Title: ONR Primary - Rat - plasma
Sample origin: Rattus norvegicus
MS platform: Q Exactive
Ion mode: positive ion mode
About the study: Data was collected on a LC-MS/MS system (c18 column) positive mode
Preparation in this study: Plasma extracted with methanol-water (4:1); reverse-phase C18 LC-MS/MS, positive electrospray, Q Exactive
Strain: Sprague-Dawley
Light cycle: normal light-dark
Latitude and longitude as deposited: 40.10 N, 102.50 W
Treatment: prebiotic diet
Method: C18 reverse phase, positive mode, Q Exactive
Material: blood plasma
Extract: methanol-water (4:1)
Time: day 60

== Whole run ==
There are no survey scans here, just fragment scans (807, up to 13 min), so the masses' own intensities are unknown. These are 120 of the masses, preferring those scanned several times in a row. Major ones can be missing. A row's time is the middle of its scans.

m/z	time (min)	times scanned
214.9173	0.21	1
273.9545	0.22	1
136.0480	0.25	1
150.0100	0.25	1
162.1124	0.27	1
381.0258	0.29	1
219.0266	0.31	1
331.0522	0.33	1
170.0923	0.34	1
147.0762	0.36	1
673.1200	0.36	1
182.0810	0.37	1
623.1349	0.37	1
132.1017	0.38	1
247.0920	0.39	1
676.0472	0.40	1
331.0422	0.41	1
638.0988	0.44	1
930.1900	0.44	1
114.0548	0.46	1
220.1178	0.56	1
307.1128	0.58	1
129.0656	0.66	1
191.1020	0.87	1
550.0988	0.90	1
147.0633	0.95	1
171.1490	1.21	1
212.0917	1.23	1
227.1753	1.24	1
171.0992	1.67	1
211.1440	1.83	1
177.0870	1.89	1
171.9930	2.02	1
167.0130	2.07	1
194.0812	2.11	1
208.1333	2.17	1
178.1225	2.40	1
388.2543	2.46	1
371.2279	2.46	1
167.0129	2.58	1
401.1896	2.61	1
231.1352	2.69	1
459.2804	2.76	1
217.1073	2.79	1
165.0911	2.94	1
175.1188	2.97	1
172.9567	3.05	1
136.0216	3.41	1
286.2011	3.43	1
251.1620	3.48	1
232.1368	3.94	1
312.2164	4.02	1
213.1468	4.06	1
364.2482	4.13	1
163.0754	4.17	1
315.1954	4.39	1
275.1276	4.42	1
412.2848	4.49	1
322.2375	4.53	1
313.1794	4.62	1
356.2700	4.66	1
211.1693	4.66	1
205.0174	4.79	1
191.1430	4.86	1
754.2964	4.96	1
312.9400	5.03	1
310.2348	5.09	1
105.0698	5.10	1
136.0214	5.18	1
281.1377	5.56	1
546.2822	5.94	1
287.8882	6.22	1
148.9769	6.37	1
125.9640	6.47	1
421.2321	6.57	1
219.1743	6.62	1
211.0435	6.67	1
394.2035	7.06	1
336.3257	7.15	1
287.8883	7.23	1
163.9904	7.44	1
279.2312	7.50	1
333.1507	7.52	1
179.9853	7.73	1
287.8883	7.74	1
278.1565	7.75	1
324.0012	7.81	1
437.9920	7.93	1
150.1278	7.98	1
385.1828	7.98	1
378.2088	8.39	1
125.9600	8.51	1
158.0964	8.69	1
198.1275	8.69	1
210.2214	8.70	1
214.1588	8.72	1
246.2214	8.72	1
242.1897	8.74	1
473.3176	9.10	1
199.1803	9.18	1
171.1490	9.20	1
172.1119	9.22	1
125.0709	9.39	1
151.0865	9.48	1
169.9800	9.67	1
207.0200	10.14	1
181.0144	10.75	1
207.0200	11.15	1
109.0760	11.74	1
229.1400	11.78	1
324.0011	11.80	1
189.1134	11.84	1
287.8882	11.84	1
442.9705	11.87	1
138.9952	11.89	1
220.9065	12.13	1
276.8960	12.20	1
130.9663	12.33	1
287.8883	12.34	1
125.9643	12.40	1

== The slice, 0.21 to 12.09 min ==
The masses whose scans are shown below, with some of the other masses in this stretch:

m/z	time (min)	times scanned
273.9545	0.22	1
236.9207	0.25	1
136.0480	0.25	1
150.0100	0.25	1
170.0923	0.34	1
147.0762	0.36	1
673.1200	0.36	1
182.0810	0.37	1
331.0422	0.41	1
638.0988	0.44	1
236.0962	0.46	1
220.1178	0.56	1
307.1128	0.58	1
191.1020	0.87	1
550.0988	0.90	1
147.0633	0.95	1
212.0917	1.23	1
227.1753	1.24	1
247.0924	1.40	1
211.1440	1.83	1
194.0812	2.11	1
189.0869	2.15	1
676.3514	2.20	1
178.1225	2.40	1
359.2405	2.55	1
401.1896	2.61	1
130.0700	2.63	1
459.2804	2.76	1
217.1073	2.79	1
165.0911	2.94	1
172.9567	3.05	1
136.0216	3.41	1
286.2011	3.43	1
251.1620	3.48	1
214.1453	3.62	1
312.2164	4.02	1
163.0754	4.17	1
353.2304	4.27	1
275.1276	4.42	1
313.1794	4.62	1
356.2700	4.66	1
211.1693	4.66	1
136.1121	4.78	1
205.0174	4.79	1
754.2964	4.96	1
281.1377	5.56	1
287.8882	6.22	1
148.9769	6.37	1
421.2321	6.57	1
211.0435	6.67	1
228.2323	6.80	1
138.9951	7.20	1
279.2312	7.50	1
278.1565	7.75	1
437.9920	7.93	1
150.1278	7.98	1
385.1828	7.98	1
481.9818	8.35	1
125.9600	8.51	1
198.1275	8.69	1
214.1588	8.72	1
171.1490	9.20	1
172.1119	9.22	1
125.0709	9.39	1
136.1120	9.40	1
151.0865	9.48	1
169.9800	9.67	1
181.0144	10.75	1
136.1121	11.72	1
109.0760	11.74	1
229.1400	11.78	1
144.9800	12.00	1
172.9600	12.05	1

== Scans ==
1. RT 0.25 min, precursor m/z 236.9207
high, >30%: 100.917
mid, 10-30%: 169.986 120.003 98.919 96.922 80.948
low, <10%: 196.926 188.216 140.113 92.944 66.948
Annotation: Likely inorganic or metal-containing ion. Confidence 0.80.

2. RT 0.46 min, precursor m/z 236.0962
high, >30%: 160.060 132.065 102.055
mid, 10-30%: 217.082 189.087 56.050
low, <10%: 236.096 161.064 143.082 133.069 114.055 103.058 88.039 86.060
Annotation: [M+H]+ of C8H14N2O6; best candidate, uncertain: Ethylenediaminetriacetic acid, O=C(O)CNCCN(CC(=O)O)CC(=O)O. Confidence 0.63. Likely class: Carboxylic acids and derivatives. What was isolated is the M+1 isotope of that ion.

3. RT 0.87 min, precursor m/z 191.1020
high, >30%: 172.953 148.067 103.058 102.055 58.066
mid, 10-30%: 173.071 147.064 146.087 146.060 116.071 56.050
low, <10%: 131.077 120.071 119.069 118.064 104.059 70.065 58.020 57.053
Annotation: Best ion formula, uncertain: C7H15N2O4+. The call may need more than this one scan.

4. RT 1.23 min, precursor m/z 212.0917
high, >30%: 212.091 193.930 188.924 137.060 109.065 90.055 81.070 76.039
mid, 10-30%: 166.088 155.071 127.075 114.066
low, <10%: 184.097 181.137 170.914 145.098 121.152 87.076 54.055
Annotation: Best ion formula, uncertain: C10H14NO4+. Confidence 0.69. Likely class: Carboxylic acids and derivatives.
Peak formulas, by exact mass:
  m/z 76.039 C2H6NO2+ (loss of C8H8O2)
  m/z 81.070 C6H9+ (loss of C4H5NO4)
  m/z 90.055 C3H8NO2+ (loss of C7H6O2)
  m/z 109.065 C7H9O+ (loss of C3H5NO3)
  m/z 127.075 C7H11O2+ (loss of C3H3NO2)
  m/z 137.060 C8H9O2+ (loss of C2H5NO2)
  m/z 155.071 C8H11O3+ (loss of C2H3NO)
  m/z 184.097 C9H14NO3+ (loss of CO)
  m/z 212.091 C10H14NO4+ precursor

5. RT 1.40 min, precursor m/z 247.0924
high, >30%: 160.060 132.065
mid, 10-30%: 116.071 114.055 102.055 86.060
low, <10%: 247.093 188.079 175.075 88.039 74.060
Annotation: Composition C9H15N2O6+; not identified further. Confidence 1.00. Likely class: Carboxylic acids and derivatives.
Ranked candidates:
  0.17 O=C(O)CN(CO)CCN(CC(=O)O)CC(=O)O as [M+H-H2O]+
  0.06 C=[N+](CCN(CC(=O)O)CC(=O)O)CC(=O)O as [M]+
  0.77 other
Peak formulas, by exact mass:
  m/z 74.060 C3H8NO+ (loss of C6H7NO5)
  m/z 86.060 C4H8NO+ (loss of C5H7NO5)
  m/z 88.039 C3H6NO2+ (loss of C6H9NO4)
  m/z 102.055 C4H8NO2+ (loss of C5H7NO4)
  m/z 114.055 C5H8NO2+ (loss of C4H7NO4)
  m/z 116.071 C5H10NO2+ (loss of C4H5NO4)
  m/z 132.065 C5H10NO3+ (loss of C4H5NO3)
  m/z 160.060 C6H10NO4+ (loss of C3H5NO2)
  m/z 247.093 C9H15N2O6+ precursor

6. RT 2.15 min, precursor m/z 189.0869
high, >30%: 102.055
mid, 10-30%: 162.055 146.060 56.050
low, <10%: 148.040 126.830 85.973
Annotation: Composition C7H13N2O4+; not identified further. Confidence 0.99. Likely class: Carboxylic acids and derivatives.
Peak formulas, by exact mass:
  m/z 56.050 C3H6N+ (loss of C4H7NO4)
  m/z 102.055 C4H8NO2+ (loss of C3H5NO2)

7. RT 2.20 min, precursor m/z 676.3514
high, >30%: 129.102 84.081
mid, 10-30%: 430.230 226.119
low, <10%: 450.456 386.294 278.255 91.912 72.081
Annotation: No annotation.

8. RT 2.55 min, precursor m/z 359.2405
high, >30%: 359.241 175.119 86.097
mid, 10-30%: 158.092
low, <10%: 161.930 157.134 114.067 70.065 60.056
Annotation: C15H31N6O4+; most likely C15H30N6O4 as [M+H]+. No structure assigned. Confidence 0.94. Likely class: Polypeptides.
Ranked candidates for C15H30N6O4 [M+H]+:
  0.07 alanylleucylarginine, CC(C)CC(NC(=O)C(C)N)C(=O)NC(CCCN=C(N)N)C(=O)O
  0.04 alanylisoleucylarginine, CCC(C)C(NC(=O)C(C)N)C(=O)NC(CCCN=C(N)N)C(=O)O
  0.89 other
Peak formulas, by exact mass:
  m/z 70.065 C4H8N+
  m/z 86.097 C5H12N+
  m/z 114.067 C4H8N3O+
  m/z 157.134 C8H17N2O+
  m/z 158.092 C6H12N3O2+
  m/z 175.119 C6H15N4O2+ (loss of C9H16N2O2)
  m/z 359.241 C15H31N6O4+ precursor

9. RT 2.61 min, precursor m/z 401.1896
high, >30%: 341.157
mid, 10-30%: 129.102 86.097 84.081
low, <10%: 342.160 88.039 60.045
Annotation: Formula candidates: C22H29N2O3S+, score 0.28.

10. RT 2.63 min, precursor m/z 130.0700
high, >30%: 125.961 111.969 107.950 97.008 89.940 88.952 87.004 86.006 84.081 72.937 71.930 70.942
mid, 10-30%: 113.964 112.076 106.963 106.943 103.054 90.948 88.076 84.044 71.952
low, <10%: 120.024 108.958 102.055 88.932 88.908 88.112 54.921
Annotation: No annotation.

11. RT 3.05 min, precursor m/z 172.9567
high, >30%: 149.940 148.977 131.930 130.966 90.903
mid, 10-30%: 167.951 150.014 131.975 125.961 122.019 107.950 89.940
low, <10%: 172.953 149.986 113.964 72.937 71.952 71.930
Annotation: Likely inorganic or metal-containing ion. Confidence 0.80.

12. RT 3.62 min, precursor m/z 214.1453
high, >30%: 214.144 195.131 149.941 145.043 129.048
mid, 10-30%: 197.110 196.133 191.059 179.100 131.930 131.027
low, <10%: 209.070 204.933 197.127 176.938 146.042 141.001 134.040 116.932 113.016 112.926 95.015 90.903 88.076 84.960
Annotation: Best ion formula, uncertain: C11H20NO3+. Some main peaks are unassigned, so the spectrum may be mixed.

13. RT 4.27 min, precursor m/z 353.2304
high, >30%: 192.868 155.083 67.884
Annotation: Best ion formula, uncertain: C20H33O5+. This scan alone may not settle the call.

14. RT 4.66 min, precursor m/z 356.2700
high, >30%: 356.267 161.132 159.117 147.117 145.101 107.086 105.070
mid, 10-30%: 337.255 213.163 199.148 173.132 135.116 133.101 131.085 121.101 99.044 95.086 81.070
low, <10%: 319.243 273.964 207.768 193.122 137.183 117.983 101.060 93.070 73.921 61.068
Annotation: No confident match or formula.

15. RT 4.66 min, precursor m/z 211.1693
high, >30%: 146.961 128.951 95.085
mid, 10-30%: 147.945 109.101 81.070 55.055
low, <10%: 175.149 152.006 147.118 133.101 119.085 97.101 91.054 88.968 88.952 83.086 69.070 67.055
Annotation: Best ion formula, uncertain: C13H23O2+. Some main peaks are unassigned, so the spectrum may be mixed.

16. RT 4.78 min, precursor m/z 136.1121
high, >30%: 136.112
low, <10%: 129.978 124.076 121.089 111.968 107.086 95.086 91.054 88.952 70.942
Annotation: Composition C9H14N+; not identified further. Confidence 0.98.
Peak formulas, by exact mass:
  m/z 91.054 C7H7+ (loss of C2H7N)
  m/z 95.086 C7H11+ (loss of C2H3N)
  m/z 107.086 C8H11+ (loss of CH3N)
  m/z 121.089 C8H11N+•
  m/z 136.112 C9H14N+ precursor

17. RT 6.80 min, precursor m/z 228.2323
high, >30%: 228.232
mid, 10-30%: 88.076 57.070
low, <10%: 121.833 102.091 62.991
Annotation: Tentatively Tetradecanamide, CCCCCCCCCCCCCC(N)=O or a related isomer (C14H29NO, [M+H]+). Confidence 0.58.
Peak formulas, by exact mass:
  m/z 57.070 C4H9+ (loss of C10H21NO)
  m/z 88.076 C4H10NO+ (loss of C10H20)
  m/z 102.091 C5H12NO+ (loss of C9H18)
  m/z 228.232 C14H30NO+ precursor

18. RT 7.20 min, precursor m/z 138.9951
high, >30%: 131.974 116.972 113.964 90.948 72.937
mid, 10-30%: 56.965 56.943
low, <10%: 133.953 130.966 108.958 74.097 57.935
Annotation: Likely inorganic or metal-containing ion. Confidence 0.80.

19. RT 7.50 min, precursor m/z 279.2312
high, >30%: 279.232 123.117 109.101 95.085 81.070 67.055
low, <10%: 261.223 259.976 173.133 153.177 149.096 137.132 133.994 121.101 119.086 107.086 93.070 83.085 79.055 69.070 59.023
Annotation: Composition C18H31O2+; not identified further. Confidence 1.00. Likely class: Fatty Acyls.
Peak formulas, by exact mass:
  m/z 67.055 C5H7+
  m/z 69.070 C5H9+
  m/z 81.070 C6H9+ (loss of C12H22O2)
  m/z 83.085 C6H11+ (loss of C12H20O2)
  m/z 93.070 C7H9+ (loss of C11H22O2)
  m/z 95.085 C7H11+ (loss of C11H20O2)
  m/z 107.086 C8H11+ (loss of C10H20O2)
  m/z 109.101 C8H13+ (loss of C10H18O2)
  m/z 119.086 C9H11+ (loss of C9H20O2)
  m/z 121.101 C9H13+ (loss of C9H18O2)
  m/z 123.117 C9H15+ (loss of C9H16O2)
  m/z 137.132 C10H17+ (loss of C8H14O2)
  m/z 149.096 C10H13O+ (loss of C8H18O)
  m/z 279.232 C18H31O2+ precursor

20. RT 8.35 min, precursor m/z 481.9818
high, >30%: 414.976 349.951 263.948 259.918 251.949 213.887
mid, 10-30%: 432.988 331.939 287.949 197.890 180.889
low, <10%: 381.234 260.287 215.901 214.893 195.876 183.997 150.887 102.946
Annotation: Likely inorganic or metal-containing ion. Confidence 0.80.

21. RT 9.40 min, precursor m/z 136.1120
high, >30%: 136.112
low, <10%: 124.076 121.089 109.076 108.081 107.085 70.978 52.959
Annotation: Composition C9H14N+; not identified further. Confidence 1.00.
Peak formulas, by exact mass:
  m/z 107.085 C8H11+ (loss of CH3N)
  m/z 108.081 C7H10N+ (loss of C2H4)
  m/z 121.089 C8H11N+•
  m/z 136.112 C9H14N+ precursor

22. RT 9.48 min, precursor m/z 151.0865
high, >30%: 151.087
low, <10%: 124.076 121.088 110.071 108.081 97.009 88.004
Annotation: Best ion formula, uncertain: C8H11N2O+.

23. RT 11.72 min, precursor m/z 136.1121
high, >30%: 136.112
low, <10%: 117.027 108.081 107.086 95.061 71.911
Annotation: Composition C9H14N+; not identified further. Confidence 0.98.
Peak formulas, by exact mass:
  m/z 107.086 C8H11+ (loss of CH3N)
  m/z 108.081 C7H10N+ (loss of C2H4)
  m/z 136.112 C9H14N+ precursor

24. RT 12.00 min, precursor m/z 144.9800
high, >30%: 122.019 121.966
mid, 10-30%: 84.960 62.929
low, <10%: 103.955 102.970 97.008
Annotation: Likely inorganic or metal-containing ion. Confidence 0.80.

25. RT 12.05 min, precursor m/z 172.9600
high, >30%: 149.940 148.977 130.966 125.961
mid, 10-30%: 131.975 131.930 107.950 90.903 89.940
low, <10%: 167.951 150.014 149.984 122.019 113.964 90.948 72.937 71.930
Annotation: Likely inorganic or metal-containing ion. Confidence 0.80.

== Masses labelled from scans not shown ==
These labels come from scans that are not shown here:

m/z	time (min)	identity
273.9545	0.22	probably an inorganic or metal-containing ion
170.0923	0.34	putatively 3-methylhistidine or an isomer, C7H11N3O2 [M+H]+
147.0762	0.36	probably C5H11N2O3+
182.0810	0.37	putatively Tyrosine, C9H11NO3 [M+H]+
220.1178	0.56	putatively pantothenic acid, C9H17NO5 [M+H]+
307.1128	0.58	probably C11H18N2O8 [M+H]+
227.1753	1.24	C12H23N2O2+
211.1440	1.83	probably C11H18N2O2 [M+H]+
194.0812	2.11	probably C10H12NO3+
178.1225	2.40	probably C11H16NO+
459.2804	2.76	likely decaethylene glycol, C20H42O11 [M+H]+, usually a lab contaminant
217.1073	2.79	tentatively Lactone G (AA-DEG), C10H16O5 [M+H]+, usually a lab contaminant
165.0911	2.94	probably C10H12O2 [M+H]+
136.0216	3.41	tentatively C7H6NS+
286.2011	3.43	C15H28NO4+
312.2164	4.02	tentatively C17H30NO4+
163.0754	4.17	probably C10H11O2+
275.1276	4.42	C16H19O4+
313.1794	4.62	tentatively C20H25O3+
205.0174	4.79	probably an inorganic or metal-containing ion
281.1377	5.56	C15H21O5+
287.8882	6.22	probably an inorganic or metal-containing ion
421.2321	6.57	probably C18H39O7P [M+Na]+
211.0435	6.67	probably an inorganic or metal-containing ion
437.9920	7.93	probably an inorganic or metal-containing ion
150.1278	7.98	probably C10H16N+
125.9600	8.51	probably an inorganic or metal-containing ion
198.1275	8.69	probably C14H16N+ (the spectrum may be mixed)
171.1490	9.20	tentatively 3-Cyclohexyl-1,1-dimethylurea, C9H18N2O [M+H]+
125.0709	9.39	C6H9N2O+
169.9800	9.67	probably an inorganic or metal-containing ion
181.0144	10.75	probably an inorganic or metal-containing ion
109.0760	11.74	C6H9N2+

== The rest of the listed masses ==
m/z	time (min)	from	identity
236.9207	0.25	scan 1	probably an inorganic or metal-containing ion
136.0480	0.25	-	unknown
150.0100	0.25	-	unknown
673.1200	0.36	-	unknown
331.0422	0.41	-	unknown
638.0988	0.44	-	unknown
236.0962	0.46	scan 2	perhaps an isotope peak of C8H15N2O6+
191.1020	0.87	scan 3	tentatively C7H15N2O4+
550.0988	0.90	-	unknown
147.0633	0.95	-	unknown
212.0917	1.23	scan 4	tentatively C10H14NO4+
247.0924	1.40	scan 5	C9H15N2O6+
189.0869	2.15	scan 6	C7H13N2O4+
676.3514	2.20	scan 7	unknown
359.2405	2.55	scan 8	probably C15H30N6O4 [M+H]+
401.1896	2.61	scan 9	unknown
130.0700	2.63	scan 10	unknown
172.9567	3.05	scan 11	probably an inorganic or metal-containing ion
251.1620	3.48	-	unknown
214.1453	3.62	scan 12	tentatively C11H20NO3+ (the spectrum may be mixed)
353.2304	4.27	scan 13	tentatively C20H33O5+
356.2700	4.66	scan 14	unknown
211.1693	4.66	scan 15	tentatively C13H23O2+ (the spectrum may be mixed)
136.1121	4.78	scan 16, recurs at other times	C9H14N+ (perhaps background, or a peak's tail)
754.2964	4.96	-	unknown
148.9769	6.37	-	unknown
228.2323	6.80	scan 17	tentatively Tetradecanamide or an isomer, C14H29NO [M+H]+, usually a lab contaminant
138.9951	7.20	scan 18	probably an inorganic or metal-containing ion
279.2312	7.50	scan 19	C18H31O2+
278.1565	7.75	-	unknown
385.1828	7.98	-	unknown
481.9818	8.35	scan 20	probably an inorganic or metal-containing ion
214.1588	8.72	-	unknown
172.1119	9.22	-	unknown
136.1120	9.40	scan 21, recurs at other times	C9H14N+ (perhaps background, or a peak's tail)
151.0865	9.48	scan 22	tentatively C8H11N2O+
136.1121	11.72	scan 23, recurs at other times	C9H14N+ (perhaps background, or a peak's tail)
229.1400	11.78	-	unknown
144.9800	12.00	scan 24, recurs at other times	probably an inorganic or metal-containing ion (perhaps background, or a peak's tail)
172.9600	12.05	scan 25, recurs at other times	probably an inorganic or metal-containing ion (perhaps background, or a peak's tail)